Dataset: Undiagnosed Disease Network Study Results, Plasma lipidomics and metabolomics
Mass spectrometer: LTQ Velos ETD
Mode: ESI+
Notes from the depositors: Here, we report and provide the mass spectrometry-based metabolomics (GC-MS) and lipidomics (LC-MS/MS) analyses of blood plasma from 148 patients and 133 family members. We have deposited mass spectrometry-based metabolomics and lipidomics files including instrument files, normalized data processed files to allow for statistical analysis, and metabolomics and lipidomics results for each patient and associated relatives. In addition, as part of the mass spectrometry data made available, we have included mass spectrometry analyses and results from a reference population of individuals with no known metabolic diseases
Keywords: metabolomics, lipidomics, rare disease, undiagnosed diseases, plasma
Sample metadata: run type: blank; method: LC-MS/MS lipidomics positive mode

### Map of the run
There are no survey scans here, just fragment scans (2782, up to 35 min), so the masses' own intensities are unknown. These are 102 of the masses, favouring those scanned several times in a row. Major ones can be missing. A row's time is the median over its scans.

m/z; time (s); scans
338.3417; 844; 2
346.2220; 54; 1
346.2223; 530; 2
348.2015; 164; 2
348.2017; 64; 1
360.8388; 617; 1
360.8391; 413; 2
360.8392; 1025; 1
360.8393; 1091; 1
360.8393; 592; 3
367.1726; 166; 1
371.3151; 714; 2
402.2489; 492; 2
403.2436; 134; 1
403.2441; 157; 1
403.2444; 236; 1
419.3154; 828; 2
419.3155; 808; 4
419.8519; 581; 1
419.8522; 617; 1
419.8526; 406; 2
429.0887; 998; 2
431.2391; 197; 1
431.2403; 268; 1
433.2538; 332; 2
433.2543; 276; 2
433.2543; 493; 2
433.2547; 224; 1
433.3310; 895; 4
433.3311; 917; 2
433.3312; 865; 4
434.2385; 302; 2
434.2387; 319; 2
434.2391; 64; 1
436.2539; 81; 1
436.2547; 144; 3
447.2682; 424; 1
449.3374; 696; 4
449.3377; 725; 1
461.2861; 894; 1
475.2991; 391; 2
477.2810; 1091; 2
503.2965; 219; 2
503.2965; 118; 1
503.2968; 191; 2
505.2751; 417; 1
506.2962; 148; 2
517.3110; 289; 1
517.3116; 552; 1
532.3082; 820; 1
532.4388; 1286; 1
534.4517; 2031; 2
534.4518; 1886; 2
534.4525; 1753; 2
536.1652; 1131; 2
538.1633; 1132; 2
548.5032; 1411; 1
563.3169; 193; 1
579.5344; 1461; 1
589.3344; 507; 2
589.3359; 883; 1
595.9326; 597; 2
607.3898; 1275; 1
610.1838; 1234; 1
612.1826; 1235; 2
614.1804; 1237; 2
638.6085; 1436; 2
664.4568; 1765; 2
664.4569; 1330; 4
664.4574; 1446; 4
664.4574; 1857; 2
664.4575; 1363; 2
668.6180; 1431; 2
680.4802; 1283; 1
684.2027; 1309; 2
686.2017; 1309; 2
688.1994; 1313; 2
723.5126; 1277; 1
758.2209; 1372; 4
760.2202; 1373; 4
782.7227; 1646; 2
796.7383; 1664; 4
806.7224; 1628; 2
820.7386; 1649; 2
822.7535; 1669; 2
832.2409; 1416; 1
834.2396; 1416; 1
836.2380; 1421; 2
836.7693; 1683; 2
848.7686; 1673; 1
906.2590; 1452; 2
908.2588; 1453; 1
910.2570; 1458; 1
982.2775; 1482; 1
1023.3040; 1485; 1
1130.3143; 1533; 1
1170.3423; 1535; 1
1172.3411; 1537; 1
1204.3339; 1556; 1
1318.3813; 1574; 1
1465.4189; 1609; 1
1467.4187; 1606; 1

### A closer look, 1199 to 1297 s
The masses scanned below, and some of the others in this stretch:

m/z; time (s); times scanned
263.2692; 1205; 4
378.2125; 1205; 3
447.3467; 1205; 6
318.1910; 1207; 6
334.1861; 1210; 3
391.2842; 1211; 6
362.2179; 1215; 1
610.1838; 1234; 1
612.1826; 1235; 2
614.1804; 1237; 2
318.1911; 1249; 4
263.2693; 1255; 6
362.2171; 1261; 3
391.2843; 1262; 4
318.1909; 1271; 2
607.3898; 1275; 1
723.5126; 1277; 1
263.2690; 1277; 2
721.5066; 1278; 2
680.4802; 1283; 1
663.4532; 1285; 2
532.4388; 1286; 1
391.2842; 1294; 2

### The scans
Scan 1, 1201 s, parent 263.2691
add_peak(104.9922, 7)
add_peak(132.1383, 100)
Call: Tentative composition C14H35N2O2+. (p = 0.74).
Peak formulas, by exact mass: 132.1383 = C7H18NO+

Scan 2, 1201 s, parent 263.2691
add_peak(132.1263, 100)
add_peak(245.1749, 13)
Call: Tentative composition C14H35N2O2+. This scan alone may not settle the call. (p = 0.73)

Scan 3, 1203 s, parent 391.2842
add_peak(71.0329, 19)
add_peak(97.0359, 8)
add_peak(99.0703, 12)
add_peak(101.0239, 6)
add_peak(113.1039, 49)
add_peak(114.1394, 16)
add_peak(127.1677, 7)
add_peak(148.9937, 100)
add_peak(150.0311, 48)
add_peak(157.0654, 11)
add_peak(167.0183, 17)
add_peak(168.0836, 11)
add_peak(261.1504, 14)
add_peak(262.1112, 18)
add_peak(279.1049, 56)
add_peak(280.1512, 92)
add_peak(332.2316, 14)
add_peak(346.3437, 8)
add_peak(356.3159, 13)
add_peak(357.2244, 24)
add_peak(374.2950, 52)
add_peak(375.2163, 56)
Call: Tentative composition C24H39O4+. This scan alone may not settle the call. Much of the strong signal is not assigned to this ion.

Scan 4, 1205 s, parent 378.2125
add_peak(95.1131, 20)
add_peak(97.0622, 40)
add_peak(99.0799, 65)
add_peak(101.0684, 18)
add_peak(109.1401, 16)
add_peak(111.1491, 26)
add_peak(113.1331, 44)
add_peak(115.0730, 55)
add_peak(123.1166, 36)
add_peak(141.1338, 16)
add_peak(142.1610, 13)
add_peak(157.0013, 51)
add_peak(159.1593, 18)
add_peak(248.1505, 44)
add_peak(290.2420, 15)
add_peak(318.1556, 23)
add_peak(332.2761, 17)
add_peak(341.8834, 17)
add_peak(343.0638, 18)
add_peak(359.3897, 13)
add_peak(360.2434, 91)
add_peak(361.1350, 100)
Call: Tentative composition C17H32NO8+. This scan alone may not settle the call.

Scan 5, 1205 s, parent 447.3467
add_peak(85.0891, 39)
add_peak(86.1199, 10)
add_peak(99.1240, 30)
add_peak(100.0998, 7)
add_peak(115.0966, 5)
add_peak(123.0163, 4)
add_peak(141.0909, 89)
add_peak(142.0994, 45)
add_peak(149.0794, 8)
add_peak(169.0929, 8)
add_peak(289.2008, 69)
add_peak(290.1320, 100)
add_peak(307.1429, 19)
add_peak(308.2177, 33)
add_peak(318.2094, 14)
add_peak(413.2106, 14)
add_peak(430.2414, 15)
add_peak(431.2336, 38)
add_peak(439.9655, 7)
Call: Tentative composition C28H47O4+. Much of the strong signal is not assigned to this ion.

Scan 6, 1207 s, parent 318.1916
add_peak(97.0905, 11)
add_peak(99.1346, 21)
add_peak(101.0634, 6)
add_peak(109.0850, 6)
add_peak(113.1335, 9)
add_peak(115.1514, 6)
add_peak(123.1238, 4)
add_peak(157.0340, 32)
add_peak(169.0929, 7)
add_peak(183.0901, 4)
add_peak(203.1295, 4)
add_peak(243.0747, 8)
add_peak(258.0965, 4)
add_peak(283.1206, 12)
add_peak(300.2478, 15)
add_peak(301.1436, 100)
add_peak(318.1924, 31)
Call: Ion formula C15H28NO6+; adduct and structure open. This scan alone may not settle the call. Much of the strong signal is not assigned to this ion.

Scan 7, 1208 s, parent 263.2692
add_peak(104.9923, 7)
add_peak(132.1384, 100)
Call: Tentative composition C14H35N2O2+. (p = 0.74).
Peak formulas, by exact mass: 132.1384 = C7H18NO+

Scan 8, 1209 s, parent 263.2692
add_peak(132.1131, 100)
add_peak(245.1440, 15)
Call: Tentative composition C14H35N2O2+. This scan alone may not settle the call.

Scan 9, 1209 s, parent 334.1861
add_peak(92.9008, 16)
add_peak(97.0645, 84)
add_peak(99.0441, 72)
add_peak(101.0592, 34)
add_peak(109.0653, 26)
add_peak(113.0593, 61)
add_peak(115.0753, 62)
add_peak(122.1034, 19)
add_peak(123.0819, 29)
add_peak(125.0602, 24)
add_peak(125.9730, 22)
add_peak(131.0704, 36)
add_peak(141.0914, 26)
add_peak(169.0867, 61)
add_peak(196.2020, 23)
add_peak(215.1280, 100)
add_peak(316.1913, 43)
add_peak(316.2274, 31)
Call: Tentative composition C15H28NO7+. This spectrum alone may not be enough to confirm it. (p = 0.81).
Peak formulas, by exact mass: 215.1280 = C11H19O4+; 169.0867 = C9H13O3+; 141.0914 = C8H13O2+; 131.0704 = C6H11O3+; 125.0602 = C7H9O2+; 115.0753 = C6H11O2+; 113.0593 = C6H9O2+; 109.0653 = C7H9O+; 101.0592 = C5H9O2+; 99.0441 = C5H7O2+; 97.0645 = C6H9O+

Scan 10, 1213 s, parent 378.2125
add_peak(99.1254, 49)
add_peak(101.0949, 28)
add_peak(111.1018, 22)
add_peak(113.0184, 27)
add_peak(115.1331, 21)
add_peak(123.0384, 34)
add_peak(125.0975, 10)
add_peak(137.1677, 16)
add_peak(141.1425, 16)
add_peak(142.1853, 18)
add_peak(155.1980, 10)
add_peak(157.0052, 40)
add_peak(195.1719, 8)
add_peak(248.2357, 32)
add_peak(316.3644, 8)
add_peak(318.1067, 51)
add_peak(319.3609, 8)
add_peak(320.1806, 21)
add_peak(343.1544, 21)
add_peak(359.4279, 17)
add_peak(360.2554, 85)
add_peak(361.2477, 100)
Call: Tentative composition C17H32NO8+. This scan alone may not settle the call.

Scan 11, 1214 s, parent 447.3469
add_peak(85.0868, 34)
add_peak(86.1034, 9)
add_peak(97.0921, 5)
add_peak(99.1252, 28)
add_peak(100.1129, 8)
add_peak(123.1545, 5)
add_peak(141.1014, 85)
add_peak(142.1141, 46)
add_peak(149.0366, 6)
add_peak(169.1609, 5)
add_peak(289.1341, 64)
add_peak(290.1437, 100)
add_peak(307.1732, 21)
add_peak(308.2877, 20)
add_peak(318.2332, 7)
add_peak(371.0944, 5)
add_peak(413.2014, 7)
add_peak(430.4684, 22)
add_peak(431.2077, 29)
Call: Tentative composition C28H47O4+. This scan alone may not settle the call. Much of the strong signal is not assigned to this ion.

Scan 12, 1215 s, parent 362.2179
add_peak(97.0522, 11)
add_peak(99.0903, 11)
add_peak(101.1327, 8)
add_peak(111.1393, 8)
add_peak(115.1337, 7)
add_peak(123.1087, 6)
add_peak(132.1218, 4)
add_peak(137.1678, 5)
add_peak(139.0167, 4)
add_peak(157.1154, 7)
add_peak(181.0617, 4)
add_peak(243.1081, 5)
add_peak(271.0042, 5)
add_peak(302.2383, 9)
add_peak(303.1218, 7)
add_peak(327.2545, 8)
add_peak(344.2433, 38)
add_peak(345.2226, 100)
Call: Ion formula C17H32NO7+; adduct and structure open. This scan alone may not settle the call.

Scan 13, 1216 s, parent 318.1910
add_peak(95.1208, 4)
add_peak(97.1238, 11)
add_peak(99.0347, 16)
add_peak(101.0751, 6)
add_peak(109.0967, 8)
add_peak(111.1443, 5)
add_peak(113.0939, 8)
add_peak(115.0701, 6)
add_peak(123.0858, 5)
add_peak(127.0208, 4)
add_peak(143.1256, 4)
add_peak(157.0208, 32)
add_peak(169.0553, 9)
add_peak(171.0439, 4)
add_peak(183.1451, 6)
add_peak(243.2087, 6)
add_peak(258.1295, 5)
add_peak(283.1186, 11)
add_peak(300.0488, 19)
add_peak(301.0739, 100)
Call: Ion formula C15H28NO6+; adduct and structure open. This scan alone may not settle the call. Much of the strong signal is not assigned to this ion.

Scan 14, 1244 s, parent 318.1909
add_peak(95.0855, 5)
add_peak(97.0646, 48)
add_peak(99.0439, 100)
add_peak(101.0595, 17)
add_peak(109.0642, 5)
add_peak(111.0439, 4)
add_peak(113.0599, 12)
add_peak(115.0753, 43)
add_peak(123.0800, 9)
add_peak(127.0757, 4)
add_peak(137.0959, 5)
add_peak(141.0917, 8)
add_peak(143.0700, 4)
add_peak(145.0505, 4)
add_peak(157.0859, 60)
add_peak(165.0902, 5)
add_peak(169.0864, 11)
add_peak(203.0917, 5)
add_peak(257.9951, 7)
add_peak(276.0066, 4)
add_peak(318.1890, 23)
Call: C15H28NO6+; most likely C15H24O6 as [M+NH4]+. No structure assigned. (p = 0.93).
Peak formulas, by exact mass: 318.1890 = C15H28NO6+ precursor; 203.0917 = C9H15O5+; 169.0864 = C9H13O3+; 165.0902 = C10H13O2+; 157.0859 = C8H13O3+; 143.0700 = C7H11O3+; 141.0917 = C8H13O2+; 137.0959 = C9H13O+; 127.0757 = C7H11O2+; 123.0800 = C8H11O+; 115.0753 = C6H11O2+; 113.0599 = C6H9O2+; 111.0439 = C6H7O2+; 109.0642 = C7H9O+; 101.0595 = C5H9O2+; 99.0439 = C5H7O2+; 97.0646 = C6H9O+; 95.0855 = C7H11+

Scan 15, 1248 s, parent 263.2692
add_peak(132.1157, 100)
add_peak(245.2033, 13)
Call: Tentative composition C14H35N2O2+. This scan alone may not settle the call.

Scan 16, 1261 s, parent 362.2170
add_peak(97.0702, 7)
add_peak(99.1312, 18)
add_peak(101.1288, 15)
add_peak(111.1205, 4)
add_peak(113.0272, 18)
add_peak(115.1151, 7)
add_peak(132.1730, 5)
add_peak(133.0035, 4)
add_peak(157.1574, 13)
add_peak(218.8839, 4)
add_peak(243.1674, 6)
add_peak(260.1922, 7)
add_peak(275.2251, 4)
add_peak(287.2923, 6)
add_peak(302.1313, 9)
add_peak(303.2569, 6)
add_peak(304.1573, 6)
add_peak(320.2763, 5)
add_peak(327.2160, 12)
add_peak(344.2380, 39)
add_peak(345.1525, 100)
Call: Ion formula C17H32NO7+; adduct and structure open. This scan alone may not settle the call.

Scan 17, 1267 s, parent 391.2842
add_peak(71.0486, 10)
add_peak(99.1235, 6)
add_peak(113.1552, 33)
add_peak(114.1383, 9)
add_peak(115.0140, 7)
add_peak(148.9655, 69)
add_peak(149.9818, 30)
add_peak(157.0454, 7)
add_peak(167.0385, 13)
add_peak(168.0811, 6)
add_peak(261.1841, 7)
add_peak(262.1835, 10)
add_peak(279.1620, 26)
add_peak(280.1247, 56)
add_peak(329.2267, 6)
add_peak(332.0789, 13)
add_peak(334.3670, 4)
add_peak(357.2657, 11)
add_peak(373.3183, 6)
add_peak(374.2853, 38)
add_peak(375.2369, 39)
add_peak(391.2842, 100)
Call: Tentative composition C24H39O4+. Much of the strong signal is not assigned to this ion.

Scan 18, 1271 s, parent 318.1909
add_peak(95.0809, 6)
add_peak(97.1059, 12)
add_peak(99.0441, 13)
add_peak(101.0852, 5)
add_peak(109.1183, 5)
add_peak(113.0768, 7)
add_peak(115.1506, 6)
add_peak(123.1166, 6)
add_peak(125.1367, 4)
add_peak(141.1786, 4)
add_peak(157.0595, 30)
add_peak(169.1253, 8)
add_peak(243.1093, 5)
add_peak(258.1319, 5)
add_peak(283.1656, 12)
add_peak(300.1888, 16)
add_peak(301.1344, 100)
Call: Ion formula C15H28NO6+; adduct and structure open. This scan alone may not settle the call. Much of the strong signal is not assigned to this ion.

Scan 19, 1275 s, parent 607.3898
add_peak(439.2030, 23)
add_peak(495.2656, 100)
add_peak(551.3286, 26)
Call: C38H56O4P+; most likely C38H55O4P as [M+H]+. No structure assigned. (p = 0.88).
Peak formulas, by exact mass: 551.3286 = C34H48O4P+; 495.2656 = C30H40O4P+; 439.2030 = C26H32O4P+
Possible structures for C38H55O4P [M+H]+ (probability): CC(C)(C)c1ccc(OP(=O)(Oc2ccc(C(C)(C)C)cc2C(C)(C)C)Oc2ccc(C(C)(C)C)cc2C(C)(C)C)cc1 (in silico) 0.16; (2-tert-butylphenyl) bis(2,4-ditert-butylphenyl) phosphate, CC(C)(C)c1ccc(OP(=O)(Oc2ccccc2C(C)(C)C)Oc2ccc(C(C)(C)C)cc2C(C)(C)C)c(C(C)(C)C)c1 0.04; not listed 0.80

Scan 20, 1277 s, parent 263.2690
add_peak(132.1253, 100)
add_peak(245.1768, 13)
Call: Tentative composition C14H35N2O2+. This scan alone may not settle the call. (p = 0.73)

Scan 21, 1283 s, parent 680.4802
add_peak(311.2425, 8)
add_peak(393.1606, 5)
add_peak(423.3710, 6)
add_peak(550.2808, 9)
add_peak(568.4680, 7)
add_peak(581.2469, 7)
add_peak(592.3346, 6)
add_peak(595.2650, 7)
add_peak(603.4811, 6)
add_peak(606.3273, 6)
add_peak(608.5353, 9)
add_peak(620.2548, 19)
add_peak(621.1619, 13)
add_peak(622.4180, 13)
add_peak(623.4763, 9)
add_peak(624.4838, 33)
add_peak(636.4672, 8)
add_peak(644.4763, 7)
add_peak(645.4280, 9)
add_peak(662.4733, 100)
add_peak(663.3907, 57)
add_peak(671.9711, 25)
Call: Tentative composition C42H67NO4P+. This ion alone may not settle the call.

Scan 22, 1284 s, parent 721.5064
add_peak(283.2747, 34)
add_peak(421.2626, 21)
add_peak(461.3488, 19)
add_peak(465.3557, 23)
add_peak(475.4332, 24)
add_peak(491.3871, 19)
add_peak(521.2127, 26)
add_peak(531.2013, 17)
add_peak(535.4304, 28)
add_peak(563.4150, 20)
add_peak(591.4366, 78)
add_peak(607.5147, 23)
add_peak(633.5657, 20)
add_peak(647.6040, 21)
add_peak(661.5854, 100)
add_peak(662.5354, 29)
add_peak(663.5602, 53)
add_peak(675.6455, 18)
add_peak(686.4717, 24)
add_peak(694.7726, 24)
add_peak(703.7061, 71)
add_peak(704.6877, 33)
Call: Tentative composition C38H73O12+. This scan alone may not settle the call.

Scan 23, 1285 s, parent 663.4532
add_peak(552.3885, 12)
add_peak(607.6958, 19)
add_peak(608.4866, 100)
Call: Ion formula C42H64O4P+; adduct and structure open. This scan alone may not settle the call. Much of the strong signal is not assigned to this ion.

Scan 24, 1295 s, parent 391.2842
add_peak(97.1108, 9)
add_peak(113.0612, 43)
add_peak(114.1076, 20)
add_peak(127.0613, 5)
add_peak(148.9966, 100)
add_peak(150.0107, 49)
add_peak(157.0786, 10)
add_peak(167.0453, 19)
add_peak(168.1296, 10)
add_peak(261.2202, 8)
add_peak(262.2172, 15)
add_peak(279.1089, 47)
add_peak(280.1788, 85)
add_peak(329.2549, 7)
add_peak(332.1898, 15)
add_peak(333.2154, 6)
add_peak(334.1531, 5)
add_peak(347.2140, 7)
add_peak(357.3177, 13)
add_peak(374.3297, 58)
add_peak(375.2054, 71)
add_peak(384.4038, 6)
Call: Tentative composition C24H39O4+. Much of the strong signal is not assigned to this ion.

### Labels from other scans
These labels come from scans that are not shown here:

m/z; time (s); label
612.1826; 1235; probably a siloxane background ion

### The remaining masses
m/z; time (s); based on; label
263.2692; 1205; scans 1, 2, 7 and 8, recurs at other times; tentatively C14H35N2O2+ (perhaps background, or a peak's tail)
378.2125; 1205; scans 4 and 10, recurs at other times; tentatively C17H32NO8+ (perhaps background, or a peak's tail)
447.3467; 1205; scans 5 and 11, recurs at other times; tentatively C28H47O4+ (the spectrum may be mixed) (perhaps background, or a peak's tail)
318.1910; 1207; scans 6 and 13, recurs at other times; probably C15H28NO6+ (the spectrum may be mixed) (perhaps background, or a peak's tail)
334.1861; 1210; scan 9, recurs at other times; tentatively C15H28NO7+ (perhaps background, or a peak's tail)
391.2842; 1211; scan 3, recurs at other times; tentatively C24H39O4+ (the spectrum may be mixed) (perhaps background, or a peak's tail)
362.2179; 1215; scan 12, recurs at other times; probably C17H32NO7+ (perhaps background, or a peak's tail)
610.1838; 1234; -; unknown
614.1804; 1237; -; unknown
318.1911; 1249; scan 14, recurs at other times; probably C15H24O6 [M+NH4]+ (perhaps background, or a peak's tail)
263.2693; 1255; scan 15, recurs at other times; tentatively C14H35N2O2+ (perhaps background, or a peak's tail)
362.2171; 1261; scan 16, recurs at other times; probably C17H32NO7+ (perhaps background, or a peak's tail)
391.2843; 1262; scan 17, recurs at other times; tentatively C24H39O4+ (the spectrum may be mixed) (perhaps background, or a peak's tail)
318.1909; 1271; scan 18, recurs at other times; probably C15H28NO6+ (the spectrum may be mixed) (perhaps background, or a peak's tail)
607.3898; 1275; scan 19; probably C38H55O4P [M+H]+
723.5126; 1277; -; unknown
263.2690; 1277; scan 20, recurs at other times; tentatively C14H35N2O2+ (perhaps background, or a peak's tail)
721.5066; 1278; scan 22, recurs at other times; tentatively C38H73O12+ (perhaps background, or a peak's tail)
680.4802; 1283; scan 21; tentatively C42H67NO4P+
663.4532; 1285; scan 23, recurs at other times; probably C42H64O4P+ (the spectrum may be mixed) (perhaps background, or a peak's tail)
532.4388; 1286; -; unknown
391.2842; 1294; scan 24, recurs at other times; tentatively C24H39O4+ (the spectrum may be mixed) (perhaps background, or a peak's tail)